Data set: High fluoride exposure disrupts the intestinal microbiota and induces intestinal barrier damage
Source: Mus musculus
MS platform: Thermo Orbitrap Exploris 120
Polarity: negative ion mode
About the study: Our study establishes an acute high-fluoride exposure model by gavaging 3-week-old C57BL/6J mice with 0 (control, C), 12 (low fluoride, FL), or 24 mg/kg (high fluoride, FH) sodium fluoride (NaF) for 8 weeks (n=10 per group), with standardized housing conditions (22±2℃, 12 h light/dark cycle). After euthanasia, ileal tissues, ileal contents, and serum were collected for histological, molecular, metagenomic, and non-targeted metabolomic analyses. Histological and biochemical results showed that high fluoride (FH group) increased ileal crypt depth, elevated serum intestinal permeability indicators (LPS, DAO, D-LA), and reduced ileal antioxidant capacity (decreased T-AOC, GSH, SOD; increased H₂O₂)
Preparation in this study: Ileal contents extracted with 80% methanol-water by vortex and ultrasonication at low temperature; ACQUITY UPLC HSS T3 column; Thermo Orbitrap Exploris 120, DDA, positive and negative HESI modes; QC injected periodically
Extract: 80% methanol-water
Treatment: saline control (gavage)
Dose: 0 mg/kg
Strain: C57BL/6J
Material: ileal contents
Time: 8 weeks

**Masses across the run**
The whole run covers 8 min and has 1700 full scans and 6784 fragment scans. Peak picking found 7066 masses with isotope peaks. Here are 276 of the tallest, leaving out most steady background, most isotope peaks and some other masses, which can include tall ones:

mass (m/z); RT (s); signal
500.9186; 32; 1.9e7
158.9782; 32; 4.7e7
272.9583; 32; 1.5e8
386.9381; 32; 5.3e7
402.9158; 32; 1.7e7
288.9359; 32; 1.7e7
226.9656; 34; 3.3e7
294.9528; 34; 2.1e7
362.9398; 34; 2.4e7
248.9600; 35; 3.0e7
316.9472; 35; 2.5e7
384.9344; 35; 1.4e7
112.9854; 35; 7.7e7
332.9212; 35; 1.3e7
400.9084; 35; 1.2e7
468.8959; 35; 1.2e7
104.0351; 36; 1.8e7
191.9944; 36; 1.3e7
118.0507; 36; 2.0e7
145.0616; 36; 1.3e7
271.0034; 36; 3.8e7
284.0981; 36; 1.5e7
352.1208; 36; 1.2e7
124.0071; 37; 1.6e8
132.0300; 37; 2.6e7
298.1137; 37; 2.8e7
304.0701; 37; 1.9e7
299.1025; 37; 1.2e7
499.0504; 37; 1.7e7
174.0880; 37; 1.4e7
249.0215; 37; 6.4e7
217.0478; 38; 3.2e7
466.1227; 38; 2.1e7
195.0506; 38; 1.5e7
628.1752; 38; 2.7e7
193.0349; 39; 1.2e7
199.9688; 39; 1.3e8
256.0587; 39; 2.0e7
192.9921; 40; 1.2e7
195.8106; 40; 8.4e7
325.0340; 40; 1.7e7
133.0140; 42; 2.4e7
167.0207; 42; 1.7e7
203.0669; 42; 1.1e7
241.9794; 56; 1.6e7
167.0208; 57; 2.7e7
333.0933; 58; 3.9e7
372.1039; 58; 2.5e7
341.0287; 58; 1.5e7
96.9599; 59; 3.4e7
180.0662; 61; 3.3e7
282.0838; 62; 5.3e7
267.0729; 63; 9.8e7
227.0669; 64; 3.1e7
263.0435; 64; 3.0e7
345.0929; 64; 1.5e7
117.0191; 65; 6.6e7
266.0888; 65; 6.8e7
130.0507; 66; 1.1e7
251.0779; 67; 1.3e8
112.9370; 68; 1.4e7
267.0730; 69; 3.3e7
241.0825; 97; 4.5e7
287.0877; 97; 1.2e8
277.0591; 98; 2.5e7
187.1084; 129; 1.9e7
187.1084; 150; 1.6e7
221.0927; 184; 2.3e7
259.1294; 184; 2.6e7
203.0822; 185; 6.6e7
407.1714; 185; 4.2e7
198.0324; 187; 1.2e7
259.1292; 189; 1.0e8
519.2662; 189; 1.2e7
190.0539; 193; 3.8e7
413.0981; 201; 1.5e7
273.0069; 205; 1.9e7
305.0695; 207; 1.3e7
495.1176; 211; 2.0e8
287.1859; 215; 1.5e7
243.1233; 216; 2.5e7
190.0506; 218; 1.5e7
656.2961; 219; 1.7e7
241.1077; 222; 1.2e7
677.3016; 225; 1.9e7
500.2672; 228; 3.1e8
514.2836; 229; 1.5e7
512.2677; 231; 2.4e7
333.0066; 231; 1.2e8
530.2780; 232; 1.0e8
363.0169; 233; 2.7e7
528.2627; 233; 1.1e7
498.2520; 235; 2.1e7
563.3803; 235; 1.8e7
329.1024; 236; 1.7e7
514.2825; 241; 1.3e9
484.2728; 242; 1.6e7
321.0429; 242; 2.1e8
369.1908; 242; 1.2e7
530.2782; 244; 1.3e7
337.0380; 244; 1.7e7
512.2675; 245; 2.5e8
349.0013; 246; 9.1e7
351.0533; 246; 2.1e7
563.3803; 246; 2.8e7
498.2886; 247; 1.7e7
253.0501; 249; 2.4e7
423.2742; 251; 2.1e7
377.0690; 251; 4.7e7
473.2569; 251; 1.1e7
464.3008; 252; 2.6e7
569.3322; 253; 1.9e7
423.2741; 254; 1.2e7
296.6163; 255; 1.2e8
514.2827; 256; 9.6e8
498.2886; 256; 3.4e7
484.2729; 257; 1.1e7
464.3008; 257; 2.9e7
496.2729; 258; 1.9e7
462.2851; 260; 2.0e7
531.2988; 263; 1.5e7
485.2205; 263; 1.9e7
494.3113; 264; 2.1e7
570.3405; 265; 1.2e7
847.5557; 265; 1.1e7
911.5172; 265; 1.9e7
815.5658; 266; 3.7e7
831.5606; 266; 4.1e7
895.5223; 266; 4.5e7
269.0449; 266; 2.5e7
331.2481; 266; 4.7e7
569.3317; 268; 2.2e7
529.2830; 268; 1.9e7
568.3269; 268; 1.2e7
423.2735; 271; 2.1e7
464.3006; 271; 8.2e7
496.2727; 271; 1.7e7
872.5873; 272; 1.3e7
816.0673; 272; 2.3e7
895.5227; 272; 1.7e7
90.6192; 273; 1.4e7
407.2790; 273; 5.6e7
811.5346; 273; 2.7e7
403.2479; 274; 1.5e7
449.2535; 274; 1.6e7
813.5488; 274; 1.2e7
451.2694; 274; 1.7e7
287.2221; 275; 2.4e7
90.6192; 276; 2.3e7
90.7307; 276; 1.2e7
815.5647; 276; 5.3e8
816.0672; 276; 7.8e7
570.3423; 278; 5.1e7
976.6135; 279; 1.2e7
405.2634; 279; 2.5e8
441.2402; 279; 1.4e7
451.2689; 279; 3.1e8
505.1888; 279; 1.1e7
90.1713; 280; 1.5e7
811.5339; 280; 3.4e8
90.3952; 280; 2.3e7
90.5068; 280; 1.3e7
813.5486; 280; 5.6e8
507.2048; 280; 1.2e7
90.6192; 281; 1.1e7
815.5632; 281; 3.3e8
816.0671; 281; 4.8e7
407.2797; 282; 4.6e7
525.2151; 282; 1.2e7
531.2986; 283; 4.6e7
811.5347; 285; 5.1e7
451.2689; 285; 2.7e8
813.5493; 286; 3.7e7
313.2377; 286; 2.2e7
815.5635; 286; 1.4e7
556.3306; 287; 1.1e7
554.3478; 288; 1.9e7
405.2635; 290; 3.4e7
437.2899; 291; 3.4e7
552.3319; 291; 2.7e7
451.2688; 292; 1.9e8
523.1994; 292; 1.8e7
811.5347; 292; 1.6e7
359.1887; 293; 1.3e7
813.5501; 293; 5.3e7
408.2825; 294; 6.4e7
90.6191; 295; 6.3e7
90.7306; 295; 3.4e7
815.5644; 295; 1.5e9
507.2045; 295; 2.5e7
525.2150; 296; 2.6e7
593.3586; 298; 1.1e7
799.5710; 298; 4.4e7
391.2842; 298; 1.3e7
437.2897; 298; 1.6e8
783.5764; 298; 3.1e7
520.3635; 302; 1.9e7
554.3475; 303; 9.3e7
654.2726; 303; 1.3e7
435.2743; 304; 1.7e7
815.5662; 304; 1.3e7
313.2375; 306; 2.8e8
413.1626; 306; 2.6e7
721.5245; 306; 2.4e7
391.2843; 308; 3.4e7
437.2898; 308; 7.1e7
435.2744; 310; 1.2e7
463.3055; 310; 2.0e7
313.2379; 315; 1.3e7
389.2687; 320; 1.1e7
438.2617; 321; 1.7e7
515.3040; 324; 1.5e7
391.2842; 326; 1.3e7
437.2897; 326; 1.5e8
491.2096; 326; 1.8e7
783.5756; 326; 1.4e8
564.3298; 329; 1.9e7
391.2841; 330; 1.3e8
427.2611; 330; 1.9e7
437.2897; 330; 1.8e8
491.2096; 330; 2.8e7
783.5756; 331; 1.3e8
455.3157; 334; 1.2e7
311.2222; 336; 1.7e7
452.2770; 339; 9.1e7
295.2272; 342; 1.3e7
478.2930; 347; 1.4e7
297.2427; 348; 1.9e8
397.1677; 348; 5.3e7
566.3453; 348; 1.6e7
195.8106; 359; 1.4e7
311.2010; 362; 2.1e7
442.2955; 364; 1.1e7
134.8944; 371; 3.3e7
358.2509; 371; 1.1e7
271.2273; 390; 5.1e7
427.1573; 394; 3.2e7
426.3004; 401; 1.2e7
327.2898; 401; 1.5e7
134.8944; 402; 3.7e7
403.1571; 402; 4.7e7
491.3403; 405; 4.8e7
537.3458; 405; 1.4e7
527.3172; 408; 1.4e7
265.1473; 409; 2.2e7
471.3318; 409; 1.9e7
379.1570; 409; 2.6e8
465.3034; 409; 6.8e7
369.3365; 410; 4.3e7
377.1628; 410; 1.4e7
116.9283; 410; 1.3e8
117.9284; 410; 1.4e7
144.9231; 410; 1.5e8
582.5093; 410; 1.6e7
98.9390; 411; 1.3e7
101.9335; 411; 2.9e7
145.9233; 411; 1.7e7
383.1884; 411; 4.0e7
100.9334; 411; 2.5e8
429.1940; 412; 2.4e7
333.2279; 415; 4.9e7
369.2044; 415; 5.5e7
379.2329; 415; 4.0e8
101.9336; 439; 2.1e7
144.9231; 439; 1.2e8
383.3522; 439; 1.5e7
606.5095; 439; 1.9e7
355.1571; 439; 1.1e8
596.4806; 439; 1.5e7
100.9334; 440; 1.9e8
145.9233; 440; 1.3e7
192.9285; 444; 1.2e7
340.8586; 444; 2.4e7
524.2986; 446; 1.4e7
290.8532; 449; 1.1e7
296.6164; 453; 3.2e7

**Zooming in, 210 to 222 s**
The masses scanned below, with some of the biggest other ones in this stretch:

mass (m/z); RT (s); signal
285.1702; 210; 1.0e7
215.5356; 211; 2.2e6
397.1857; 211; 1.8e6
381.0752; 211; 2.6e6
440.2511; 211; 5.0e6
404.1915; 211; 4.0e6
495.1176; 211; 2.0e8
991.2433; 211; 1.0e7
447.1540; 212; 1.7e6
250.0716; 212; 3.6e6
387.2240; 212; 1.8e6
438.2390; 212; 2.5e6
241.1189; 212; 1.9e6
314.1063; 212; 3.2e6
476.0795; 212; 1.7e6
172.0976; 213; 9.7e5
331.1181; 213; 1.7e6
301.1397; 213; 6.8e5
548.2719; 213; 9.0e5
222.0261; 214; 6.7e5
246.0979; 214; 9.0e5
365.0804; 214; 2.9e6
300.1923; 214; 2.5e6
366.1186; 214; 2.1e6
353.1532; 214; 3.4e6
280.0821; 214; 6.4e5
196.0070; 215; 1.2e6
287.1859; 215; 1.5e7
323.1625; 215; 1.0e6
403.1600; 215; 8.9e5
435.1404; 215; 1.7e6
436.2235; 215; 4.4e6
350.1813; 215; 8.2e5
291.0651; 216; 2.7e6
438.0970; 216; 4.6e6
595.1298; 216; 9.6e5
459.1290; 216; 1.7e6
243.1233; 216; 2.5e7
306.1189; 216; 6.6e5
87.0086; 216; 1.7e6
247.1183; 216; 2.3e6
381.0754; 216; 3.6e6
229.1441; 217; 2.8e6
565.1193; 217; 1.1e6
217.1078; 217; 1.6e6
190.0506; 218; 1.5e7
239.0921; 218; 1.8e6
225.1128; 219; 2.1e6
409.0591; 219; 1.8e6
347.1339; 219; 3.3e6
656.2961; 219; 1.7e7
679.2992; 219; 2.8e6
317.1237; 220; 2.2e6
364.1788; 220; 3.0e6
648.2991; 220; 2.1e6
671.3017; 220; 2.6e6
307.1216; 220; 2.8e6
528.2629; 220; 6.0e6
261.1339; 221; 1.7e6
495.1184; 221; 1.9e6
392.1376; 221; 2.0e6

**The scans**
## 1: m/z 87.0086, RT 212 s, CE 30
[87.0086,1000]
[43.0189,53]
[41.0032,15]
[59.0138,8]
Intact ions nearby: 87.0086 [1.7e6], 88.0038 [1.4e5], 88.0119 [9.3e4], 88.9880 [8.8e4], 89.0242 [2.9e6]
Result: The ion is C3H3O3-. Possibly formed in the source.
Assigned peaks: 41.0032: C2HO- loss of CH2O2; 43.0189: C2H3O- loss of CO2; 59.0138: C2H3O2- loss of CO; 87.0086: C3H3O3- (precursor)

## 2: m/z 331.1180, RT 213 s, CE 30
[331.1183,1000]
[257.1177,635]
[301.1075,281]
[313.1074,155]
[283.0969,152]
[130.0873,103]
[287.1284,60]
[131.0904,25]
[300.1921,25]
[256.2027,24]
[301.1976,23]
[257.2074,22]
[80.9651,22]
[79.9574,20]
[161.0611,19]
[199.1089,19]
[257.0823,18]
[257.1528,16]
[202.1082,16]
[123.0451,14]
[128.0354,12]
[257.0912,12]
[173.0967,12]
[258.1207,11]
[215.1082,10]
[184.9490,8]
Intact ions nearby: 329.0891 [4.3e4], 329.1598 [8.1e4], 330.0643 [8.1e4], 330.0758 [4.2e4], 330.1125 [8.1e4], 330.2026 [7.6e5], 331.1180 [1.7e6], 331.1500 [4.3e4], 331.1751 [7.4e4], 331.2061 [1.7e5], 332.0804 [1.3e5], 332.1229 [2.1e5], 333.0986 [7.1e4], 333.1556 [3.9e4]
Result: Ion C18H19O6-, likely [M-H]- of C18H20O6; structure open.
Assigned peaks: 257.1177: C16H17O3- loss of C2H2O3; 283.0969: C17H15O4- loss of CH4O2; 287.1284: C17H19O4- loss of CO2; 301.1075: C17H17O5- loss of CH2O; 313.1074: C18H17O5- loss of H2O; 331.1183: C18H19O6- (precursor)

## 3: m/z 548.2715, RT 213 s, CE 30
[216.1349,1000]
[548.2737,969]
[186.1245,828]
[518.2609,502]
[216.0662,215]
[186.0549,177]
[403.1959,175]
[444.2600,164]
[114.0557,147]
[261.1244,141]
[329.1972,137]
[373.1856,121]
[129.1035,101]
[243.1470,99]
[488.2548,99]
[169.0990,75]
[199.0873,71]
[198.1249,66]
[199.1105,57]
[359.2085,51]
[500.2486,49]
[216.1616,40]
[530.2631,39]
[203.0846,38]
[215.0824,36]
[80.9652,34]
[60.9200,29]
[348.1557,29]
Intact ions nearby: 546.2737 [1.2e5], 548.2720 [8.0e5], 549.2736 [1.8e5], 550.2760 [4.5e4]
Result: Tentative composition C26H38N5O8-.
Assigned peaks: 114.0557: C5H8NO2-; 129.1035: C6H13N2O-; 186.0549: C11H8NO2-; 186.1245: C8H16N3O2-; 198.1249: C9H16N3O2-; 199.0873: C12H11N2O-; 216.0662: C12H10NO3-; 216.1349: C9H18N3O3-; 261.1244: C14H17N2O3-; 359.2085: C19H27N4O3- loss of C7H11NO5; 373.1856: C18H29O8- loss of C8H9N5; 403.1959: C17H29N3O8-•; 518.2609: C25H36N5O7- loss of CH2O; 548.2737: C26H38N5O8- (precursor)

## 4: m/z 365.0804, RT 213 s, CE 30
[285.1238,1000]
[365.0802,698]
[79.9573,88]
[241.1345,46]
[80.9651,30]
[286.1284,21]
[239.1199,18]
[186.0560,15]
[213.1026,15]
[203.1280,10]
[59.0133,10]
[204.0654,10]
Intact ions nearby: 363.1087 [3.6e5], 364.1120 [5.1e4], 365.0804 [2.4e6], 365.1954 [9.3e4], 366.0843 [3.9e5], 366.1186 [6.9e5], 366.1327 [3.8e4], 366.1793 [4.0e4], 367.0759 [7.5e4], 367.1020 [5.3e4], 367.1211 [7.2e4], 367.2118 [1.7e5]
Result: Ion C16H17N2O6S-, likely [M-H]- of C16H18N2O6S; structure open.
Assigned peaks: 241.1345: C15H17N2O- loss of CO5S; 285.1238: C16H17N2O3- loss of SO3; 365.0802: C16H17N2O6S- (precursor)

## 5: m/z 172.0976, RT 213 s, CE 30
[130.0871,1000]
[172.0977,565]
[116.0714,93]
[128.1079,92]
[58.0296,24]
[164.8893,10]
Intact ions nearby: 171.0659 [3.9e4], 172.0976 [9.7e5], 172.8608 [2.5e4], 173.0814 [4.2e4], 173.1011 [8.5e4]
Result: The ion is C8H14NO3-. Class: Carboxylic acids and derivatives. Possibly formed in the source.
Assigned peaks: 116.0714: C5H10NO2- loss of C3H4O; 128.1079: C7H14NO- loss of CO2; 130.0871: C6H12NO2- loss of C2H2O; 172.0977: C8H14NO3- (precursor)

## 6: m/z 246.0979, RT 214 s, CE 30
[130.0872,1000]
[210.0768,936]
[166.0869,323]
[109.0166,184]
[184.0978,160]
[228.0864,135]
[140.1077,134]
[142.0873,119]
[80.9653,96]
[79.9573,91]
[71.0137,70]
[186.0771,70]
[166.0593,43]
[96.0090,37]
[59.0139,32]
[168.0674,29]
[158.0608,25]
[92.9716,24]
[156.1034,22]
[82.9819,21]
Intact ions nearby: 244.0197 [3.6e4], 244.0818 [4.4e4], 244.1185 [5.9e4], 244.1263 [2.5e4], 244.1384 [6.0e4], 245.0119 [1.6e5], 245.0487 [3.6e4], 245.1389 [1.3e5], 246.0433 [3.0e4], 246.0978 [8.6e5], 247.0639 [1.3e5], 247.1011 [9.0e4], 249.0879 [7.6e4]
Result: Ion C10H16NO6-, likely [M-H]- of C10H17NO6; structure open. Class: Carboxylic acids and derivatives.
Assigned peaks: 71.0137: C3H3O2- loss of C7H13NO4; 109.0166: C5H3NO2-•; 130.0872: C6H12NO2- loss of C4H4O4; 140.1077: C8H14NO- loss of C2H2O5; 142.0873: C7H12NO2- loss of C3H4O4; 166.0869: C9H12NO2- loss of CH4O4; 184.0978: C9H14NO3- loss of CH2O3; 186.0771: C8H12NO4- loss of C2H4O2; 210.0768: C10H12NO4- loss of 2 H2O; 228.0864: C10H14NO5- loss of H2O
Ranked candidates for C10H17NO6 [M-H]-: CCC(C)C(NC(=O)CC(O)C(=O)O)C(=O)O (0.23); CCC(C)C(NC(=O)C(O)CC(=O)O)C(=O)O (in silico) (0.05); not listed (0.72)

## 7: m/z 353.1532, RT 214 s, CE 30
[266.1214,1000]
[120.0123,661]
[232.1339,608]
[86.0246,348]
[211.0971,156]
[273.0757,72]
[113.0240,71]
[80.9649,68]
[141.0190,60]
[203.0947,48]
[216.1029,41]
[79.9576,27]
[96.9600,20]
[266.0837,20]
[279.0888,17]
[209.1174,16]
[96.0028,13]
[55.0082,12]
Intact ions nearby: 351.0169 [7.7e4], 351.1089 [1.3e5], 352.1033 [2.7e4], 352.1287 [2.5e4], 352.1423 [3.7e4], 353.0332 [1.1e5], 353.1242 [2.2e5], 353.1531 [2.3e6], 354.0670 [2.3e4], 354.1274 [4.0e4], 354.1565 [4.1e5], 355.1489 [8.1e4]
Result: Ion C17H25N2O4S-; neutral C17H26N2O4S, RDBE 6; structure open.
Assigned peaks: 80.9649: HO3S-; 86.0246: C3H4NO2-; 113.0240: C5H5O3-; 120.0123: C3H6NO2S-; 141.0190: C6H5O4-; 211.0971: C11H15O4- loss of C6H10N2S; 216.1029: C13H14NO2- loss of C4H11NO2S; 232.1339: C14H18NO2- loss of C3H7NO2S; 266.1214: C14H20NO2S- loss of C3H5NO2

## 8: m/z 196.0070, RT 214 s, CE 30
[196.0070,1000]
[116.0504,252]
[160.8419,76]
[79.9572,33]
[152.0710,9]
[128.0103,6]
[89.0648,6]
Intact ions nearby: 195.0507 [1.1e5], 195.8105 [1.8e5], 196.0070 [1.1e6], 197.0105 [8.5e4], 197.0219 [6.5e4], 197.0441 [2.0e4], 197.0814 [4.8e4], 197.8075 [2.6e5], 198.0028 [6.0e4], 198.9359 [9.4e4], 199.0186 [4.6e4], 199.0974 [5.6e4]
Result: Ion C8H6NO3S-, likely [M-H]- of C8H7NO3S; structure open. Class: Indoles and derivatives.
Assigned peaks: 116.0504: C8H6N- loss of SO3; 196.0070: C8H6NO3S- (precursor)
Ranked candidates for C8H7NO3S [M-H]-: 1H-indole-3-sulfonic acid, O=S(=O)(O)c1c[nH]c2ccccc12 (0.35); indole-1-sulfonic acid, O=S(=O)(O)n1ccc2ccccc21 (0.22); not listed (0.43)

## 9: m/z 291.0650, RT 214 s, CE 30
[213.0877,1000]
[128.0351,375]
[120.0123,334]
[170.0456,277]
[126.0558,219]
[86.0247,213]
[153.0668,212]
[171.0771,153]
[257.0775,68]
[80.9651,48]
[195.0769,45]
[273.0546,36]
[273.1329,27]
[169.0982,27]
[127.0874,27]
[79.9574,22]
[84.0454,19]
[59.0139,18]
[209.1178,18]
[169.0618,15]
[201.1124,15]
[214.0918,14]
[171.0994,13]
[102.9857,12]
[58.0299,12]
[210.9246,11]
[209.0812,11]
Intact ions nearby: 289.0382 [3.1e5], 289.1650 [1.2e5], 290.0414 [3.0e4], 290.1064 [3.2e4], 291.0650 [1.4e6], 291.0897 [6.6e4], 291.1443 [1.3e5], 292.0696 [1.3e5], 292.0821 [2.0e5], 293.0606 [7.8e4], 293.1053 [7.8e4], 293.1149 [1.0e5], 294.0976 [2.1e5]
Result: The ion is C10H15N2O6S-. Class: Carboxylic acids and derivatives.
Assigned peaks: 80.9651: HO3S-; 86.0247: C3H4NO2-; 120.0123: C3H6NO2S- loss of C7H9NO4; 126.0558: C6H8NO2- loss of C4H7NO4S; 128.0351: C5H6NO3- loss of C5H9NO3S; 153.0668: C7H9N2O2- loss of C3H6O4S; 170.0456: C7H8NO4- loss of C3H7NO2S; 171.0771: C7H11N2O3- loss of C3H4O3S; 195.0769: C9H11N2O3- loss of CH4O3S; 213.0877: C9H13N2O4- loss of CH2O2S; 257.0775: C10H13N2O6- loss of H2S

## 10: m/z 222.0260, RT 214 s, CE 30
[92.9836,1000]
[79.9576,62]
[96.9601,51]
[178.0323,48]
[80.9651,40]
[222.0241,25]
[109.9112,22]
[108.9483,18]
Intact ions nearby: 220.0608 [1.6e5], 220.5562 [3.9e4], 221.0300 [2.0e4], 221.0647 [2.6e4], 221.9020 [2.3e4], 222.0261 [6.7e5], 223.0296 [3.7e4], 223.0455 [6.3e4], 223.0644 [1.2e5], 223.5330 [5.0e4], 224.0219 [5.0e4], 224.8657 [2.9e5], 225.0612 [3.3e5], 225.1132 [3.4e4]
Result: The ion is C7H12NO3S2-. Another ion of the same compound would help confirm this.
Assigned peaks: 92.9836: C2H5S2- loss of C5H7NO3; 222.0241: C7H12NO3S2- (precursor)

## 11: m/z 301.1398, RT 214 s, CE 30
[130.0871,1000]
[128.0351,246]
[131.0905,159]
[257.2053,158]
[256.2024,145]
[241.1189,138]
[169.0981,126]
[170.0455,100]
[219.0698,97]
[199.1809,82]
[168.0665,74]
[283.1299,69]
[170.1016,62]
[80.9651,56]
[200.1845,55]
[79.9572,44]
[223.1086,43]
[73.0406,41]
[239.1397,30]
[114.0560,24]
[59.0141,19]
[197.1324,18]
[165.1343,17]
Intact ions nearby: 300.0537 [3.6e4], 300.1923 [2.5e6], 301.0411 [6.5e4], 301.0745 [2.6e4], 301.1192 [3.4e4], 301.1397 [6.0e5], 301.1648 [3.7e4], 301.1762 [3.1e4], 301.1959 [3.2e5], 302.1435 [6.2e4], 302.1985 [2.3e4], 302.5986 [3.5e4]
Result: The ion is C13H21N2O6-. Class: Carboxylic acids and derivatives.
Assigned peaks: 73.0406: C2H5N2O-; 128.0351: C5H6NO3- loss of C8H15NO3; 130.0871: C6H12NO2- loss of C7H9NO4; 168.0665: C8H10NO3- loss of C5H11NO3; 169.0981: C8H13N2O2- loss of C5H8O4; 170.0455: C7H8NO4- loss of C6H13NO2; 223.1086: C11H15N2O3- loss of C2H6O3; 241.1189: C11H17N2O4- loss of C2H4O2; 283.1299: C13H19N2O5- loss of H2O

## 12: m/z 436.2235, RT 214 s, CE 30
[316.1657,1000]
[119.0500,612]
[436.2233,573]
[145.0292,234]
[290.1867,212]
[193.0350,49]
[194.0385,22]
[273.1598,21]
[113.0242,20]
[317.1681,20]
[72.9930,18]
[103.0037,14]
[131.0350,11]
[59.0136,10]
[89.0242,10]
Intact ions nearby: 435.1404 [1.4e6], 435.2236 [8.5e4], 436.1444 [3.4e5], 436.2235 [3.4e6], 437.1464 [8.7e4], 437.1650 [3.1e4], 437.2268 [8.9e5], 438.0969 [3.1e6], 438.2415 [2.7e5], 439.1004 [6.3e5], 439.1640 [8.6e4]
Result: [M-H]- of C25H31N3O4. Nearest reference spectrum Dicoumaroyl Spermidine, O=C(C=Cc1ccc(O)cc1)NCCCCNCCCNC(=O)C=Cc1ccc(O)cc1; the fit is partial, so an isomer is as likely. Class: Benzene and substituted derivatives.
Assigned peaks: 119.0500: C8H7O-; 145.0292: C9H5O2-; 290.1867: C16H24N3O2- loss of C9H6O2; 316.1657: C17H22N3O3- loss of C8H8O; 436.2233: C25H30N3O4- (precursor)

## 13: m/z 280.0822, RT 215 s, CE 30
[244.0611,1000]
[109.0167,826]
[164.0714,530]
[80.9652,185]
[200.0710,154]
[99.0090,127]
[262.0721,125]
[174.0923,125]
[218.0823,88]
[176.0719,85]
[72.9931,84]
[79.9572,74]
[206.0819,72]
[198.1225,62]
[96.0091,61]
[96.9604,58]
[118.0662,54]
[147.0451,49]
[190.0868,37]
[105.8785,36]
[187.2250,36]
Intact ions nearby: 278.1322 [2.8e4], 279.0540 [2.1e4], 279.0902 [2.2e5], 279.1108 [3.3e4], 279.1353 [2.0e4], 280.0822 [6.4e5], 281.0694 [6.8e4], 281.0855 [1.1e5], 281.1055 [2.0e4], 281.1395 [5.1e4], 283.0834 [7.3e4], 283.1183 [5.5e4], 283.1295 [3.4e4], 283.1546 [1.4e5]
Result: Ion C13H14NO6-, likely [M-H]- of C13H15NO6; structure open. Class: Carboxylic acids and derivatives.
Assigned peaks: 72.9931: C2HO3-; 96.0091: C4H2NO2- loss of C9H12O4; 99.0090: C4H3O3- loss of C9H11NO3; 109.0167: C5H3NO2-•; 118.0662: C8H8N- loss of C5H6O6; 147.0451: C9H7O2- loss of C4H7NO4; 164.0714: C9H10NO2- loss of C4H4O4; 174.0923: C11H12NO- loss of C2H2O5; 176.0719: C10H10NO2- loss of C3H4O4; 200.0710: C12H10NO2- loss of CH4O4; 206.0819: C11H12NO3- loss of C2H2O3; 218.0823: C12H12NO3- loss of CH2O3; 244.0611: C13H10NO4- loss of 2 H2O; 262.0721: C13H12NO5- loss of H2O
Ranked candidates for C13H15NO6 [M-H]-: O=C(O)CC(O)C(=O)NC(Cc1ccccc1)C(=O)O (in silico) (0.12); O=C(CC(O)C(=O)O)NC(Cc1ccccc1)C(=O)O (in silico) (0.07); not listed (0.81)

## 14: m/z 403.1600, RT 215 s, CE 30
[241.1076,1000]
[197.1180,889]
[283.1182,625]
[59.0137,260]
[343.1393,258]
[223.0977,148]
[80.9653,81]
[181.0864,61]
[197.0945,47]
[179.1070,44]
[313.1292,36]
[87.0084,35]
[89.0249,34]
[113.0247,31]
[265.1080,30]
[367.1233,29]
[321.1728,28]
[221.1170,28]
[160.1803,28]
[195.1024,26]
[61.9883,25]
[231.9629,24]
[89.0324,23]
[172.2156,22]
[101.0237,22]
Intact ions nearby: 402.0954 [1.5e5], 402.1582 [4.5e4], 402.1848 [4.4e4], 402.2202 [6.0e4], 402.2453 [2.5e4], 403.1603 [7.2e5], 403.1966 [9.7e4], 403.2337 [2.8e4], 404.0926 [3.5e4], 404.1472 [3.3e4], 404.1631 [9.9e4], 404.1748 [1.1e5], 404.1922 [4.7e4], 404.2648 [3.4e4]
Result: The ion is C18H27O10-.
Assigned peaks: 59.0137: C2H3O2-; 179.1070: C11H15O2-; 181.0864: C10H13O3-; 197.1180: C11H17O3-; 223.0977: C12H15O4- loss of C6H12O6; 241.1076: C12H17O5- loss of C6H10O5; 283.1182: C14H19O6- loss of C4H8O4; 343.1393: C16H23O8- loss of C2H4O2

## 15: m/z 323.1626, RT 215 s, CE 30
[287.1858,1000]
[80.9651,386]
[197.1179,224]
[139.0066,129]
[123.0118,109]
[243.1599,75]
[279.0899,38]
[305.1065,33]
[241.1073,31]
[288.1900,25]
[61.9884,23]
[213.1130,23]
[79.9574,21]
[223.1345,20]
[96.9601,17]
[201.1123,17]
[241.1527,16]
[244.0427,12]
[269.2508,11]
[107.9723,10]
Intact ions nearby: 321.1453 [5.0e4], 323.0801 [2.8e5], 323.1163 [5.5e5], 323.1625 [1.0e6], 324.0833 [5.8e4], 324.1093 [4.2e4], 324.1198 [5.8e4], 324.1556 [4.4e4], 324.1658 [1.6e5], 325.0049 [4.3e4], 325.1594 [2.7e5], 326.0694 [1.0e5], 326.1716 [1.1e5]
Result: Ion C15H28ClO5-, likely [M+Cl]- of C15H28O5; structure open. Another ion of the same compound would help confirm this.
Assigned peaks: 243.1599: C13H23O4- loss of C2H5ClO; 287.1858: C15H27O5- loss of HCl

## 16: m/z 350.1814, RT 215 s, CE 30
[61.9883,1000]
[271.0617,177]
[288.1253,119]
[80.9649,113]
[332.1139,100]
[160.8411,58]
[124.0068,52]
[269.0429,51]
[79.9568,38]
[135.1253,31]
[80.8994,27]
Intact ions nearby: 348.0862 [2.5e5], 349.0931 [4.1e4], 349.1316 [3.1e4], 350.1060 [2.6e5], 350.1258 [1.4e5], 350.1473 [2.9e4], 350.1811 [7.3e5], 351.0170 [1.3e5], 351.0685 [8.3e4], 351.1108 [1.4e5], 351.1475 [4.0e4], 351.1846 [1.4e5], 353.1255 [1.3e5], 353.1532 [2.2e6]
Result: Appears at about the same time as scan 15, and the two masses fit one molecule, C15H28O5, as [M+Cl]- there and [M+NO3]- here. Going by this scan only: Candidate ion formulas, none certain: C15H28NO8-, score 0.26.

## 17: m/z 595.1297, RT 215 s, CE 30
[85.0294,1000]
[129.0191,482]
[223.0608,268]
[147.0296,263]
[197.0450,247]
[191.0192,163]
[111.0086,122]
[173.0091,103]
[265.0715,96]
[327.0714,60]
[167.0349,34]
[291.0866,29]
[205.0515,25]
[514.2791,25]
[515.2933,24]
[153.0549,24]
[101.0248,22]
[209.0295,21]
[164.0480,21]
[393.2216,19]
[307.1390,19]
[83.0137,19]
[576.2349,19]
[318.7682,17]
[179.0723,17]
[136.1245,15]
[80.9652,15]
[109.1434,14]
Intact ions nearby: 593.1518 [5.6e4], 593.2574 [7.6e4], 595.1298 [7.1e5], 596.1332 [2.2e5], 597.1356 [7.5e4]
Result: Ion C26H27O16-, likely [M-H]- of C26H28O16; structure open. Class: Organooxygen compounds.
Assigned peaks: 85.0294: C4H5O2-; 111.0086: C5H3O3-; 129.0191: C5H5O4-; 147.0296: C5H7O5-; 173.0091: C6H5O6-; 191.0192: C6H7O7-; 197.0450: C9H9O5-; 223.0608: C11H11O5-; 265.0715: C13H13O6-; 327.0714: C14H15O9-
Ranked candidates for C26H28O16 [M-H]-: COc1cc(C=CC(=O)OC(C(=O)O)C(O)C(O)C(OC(=O)c2cc(OC)c(O)c(OC)c2)C(=O)O)cc(OC)c1O (in silico) (0.12); not listed (0.88)

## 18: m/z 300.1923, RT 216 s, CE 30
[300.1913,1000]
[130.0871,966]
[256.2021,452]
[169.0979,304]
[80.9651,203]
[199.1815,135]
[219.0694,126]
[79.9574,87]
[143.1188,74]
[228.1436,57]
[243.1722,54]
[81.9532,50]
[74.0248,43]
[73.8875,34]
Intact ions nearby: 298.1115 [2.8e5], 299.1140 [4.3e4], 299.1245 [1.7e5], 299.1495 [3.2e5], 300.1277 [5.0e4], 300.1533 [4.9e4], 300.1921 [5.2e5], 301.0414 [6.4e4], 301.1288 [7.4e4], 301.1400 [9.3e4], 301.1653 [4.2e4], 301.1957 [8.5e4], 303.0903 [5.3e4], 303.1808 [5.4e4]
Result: The ion is C14H26N3O4-.
Assigned peaks: 74.0248: C2H4NO2-; 130.0871: C6H12NO2- loss of C8H14N2O2; 143.1188: C7H15N2O- loss of C7H11NO3; 169.0979: C8H13N2O2- loss of C6H13NO2; 199.1815: C11H23N2O- loss of C3H3NO3; 256.2021: C13H26N3O2- loss of CO2; 300.1913: C14H26N3O4- (precursor)

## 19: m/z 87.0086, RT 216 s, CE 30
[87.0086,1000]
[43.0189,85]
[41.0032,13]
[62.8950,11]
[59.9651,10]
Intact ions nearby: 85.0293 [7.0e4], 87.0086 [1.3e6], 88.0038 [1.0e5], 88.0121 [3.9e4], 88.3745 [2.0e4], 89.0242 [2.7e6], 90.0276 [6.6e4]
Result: The ion is C3H3O3-.
Assigned peaks: 41.0032: C2HO- loss of CH2O2; 43.0189: C2H3O- loss of CO2; 87.0086: C3H3O3- (precursor)

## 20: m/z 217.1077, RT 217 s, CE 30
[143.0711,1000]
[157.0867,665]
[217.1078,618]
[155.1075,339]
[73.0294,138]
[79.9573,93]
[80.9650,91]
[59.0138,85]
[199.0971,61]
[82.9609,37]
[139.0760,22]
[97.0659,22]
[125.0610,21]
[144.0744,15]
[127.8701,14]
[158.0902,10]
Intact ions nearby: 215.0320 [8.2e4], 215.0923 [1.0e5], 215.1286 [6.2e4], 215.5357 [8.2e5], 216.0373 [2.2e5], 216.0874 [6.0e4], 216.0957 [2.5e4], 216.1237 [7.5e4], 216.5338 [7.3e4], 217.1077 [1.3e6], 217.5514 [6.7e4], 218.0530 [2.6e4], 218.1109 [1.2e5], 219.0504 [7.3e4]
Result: The ion is C10H17O5-.
Assigned peaks: 59.0138: C2H3O2- loss of C8H14O3; 73.0294: C3H5O2- loss of C7H12O3; 143.0711: C7H11O3- loss of C3H6O2; 155.1075: C9H15O2- loss of CH2O3; 157.0867: C8H13O3- loss of C2H4O2; 199.0971: C10H15O4- loss of H2O; 217.1078: C10H17O5- (precursor)

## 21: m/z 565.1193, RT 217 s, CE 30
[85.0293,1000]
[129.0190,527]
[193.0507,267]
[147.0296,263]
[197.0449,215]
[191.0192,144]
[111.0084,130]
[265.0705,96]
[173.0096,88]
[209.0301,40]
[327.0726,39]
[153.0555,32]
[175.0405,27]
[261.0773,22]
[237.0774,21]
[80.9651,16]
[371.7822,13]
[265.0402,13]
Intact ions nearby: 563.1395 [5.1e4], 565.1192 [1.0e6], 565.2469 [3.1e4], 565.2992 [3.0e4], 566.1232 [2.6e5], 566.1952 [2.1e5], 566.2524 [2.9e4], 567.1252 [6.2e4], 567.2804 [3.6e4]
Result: Ion C25H25O15-, likely [M-H]- of C25H26O15; structure open. Class: Organooxygen compounds.
Assigned peaks: 85.0293: C4H5O2-; 111.0084: C5H3O3-; 129.0190: C5H5O4-; 147.0296: C5H7O5-; 173.0096: C6H5O6-; 191.0192: C6H7O7-; 193.0507: C10H9O4-; 197.0449: C9H9O5-; 209.0301: C6H9O8-; 265.0705: C13H13O6-
Ranked candidates for C25H26O15 [M-H]-: COc1cc(C=CC(=O)OC(C(=O)O)C(O)C(O)C(OC(=O)c2cc(OC)c(O)c(OC)c2)C(=O)O)ccc1O (in silico) (0.09); COc1cc(C=CC(=O)OC(C(O)C(=O)O)C(O)C(OC(=O)c2cc(OC)c(O)c(OC)c2)C(=O)O)ccc1O (in silico) (0.04); COc1cc(C=CC(=O)OC(C(OC(=O)c2cc(OC)c(O)c(OC)c2)C(=O)O)C(O)C(O)C(=O)O)ccc1O (in silico) (0.03); not listed (0.84)

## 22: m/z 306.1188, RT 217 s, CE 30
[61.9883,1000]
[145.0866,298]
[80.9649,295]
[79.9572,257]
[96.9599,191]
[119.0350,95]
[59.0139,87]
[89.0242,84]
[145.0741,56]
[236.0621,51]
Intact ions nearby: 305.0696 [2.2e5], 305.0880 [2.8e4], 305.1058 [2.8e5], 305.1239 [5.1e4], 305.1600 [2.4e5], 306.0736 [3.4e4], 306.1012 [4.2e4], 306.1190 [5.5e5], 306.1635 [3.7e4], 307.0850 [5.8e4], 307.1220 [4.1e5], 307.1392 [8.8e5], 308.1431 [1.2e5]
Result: Not annotated.

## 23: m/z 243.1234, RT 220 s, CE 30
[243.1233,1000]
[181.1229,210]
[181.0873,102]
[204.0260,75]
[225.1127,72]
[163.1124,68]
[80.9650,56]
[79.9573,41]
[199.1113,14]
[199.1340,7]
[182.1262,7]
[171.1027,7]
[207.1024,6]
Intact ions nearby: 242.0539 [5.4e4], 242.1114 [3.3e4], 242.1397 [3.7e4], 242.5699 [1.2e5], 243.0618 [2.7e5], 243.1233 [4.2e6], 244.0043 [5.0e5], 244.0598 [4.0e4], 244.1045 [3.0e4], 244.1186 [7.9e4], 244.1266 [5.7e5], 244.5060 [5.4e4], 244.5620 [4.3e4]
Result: Ion C12H19O5-, likely [M-H]- of C12H20O5; structure open.
Assigned peaks: 163.1124: C11H15O- loss of CH4O4; 181.0873: C10H13O3- loss of C2H6O2; 181.1229: C11H17O2- loss of CH2O3; 225.1127: C12H17O4- loss of H2O; 243.1233: C12H19O5- (precursor)

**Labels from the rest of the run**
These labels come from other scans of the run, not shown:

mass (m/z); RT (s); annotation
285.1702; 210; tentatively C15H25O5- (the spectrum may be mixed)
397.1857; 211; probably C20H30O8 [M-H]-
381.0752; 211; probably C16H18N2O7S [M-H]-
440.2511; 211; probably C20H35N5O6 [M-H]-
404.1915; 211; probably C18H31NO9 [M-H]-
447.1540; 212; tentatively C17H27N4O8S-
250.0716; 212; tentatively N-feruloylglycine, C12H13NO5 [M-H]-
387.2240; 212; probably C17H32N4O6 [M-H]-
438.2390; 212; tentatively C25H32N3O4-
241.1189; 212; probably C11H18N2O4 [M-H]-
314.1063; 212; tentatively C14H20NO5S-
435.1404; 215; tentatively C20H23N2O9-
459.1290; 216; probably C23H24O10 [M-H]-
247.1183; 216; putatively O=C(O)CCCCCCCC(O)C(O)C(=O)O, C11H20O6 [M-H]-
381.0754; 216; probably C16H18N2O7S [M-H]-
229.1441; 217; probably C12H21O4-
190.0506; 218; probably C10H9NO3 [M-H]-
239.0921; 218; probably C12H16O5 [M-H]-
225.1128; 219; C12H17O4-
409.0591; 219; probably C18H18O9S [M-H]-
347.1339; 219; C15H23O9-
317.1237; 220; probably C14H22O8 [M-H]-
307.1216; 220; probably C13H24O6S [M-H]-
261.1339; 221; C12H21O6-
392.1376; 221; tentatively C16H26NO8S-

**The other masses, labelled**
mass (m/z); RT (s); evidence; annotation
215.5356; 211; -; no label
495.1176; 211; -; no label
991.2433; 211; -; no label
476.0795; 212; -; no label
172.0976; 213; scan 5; C8H14NO3-
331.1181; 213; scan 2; probably C18H20O6 [M-H]-
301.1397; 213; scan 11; C13H21N2O6-
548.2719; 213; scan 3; tentatively C26H38N5O8-
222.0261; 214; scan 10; probably C7H12NO3S2-
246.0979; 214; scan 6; probably C10H17NO6 [M-H]-
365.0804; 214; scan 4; probably C16H18N2O6S [M-H]-
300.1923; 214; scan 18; C14H26N3O4-
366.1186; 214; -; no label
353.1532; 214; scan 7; C17H25N2O4S-
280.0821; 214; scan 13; probably C13H15NO6 [M-H]-
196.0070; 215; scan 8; probably C8H7NO3S [M-H]-
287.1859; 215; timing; probably [M-H]- of the molecule that gives 323.1625 (C15H28O5)
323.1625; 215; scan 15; probably C15H28O5 [M+Cl]-
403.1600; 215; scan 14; C18H27O10-
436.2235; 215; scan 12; tentatively Dicoumaroyl Spermidine or an isomer, C25H31N3O4 [M-H]-
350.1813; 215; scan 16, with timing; probably [M+NO3]- of the molecule that gives 323.1625 (C15H28O5)
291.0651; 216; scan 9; C10H15N2O6S-
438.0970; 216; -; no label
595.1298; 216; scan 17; probably C26H28O16 [M-H]-
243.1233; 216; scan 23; probably C12H20O5 [M-H]-
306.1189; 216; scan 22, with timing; probably [M+NO3]- of the molecule that gives 243.1233 (C12H20O5)
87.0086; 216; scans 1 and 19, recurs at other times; C3H3O3- (perhaps background, or a peak's tail)
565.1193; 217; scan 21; probably C25H26O15 [M-H]-
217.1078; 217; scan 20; C10H17O5-
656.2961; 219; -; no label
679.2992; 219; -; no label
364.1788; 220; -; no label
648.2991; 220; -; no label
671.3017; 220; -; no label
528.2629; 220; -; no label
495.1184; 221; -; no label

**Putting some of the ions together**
- At 215 s, 3 masses probably come from one molecule, C15H28O5: 323.1625 [M+Cl]-, 287.1859 [M-H]- and 350.1813 [M+NO3]-.
- At 216 s, 2 masses probably come from one molecule, C12H20O5: 243.1233 [M-H]- and 306.1189 [M+NO3]-.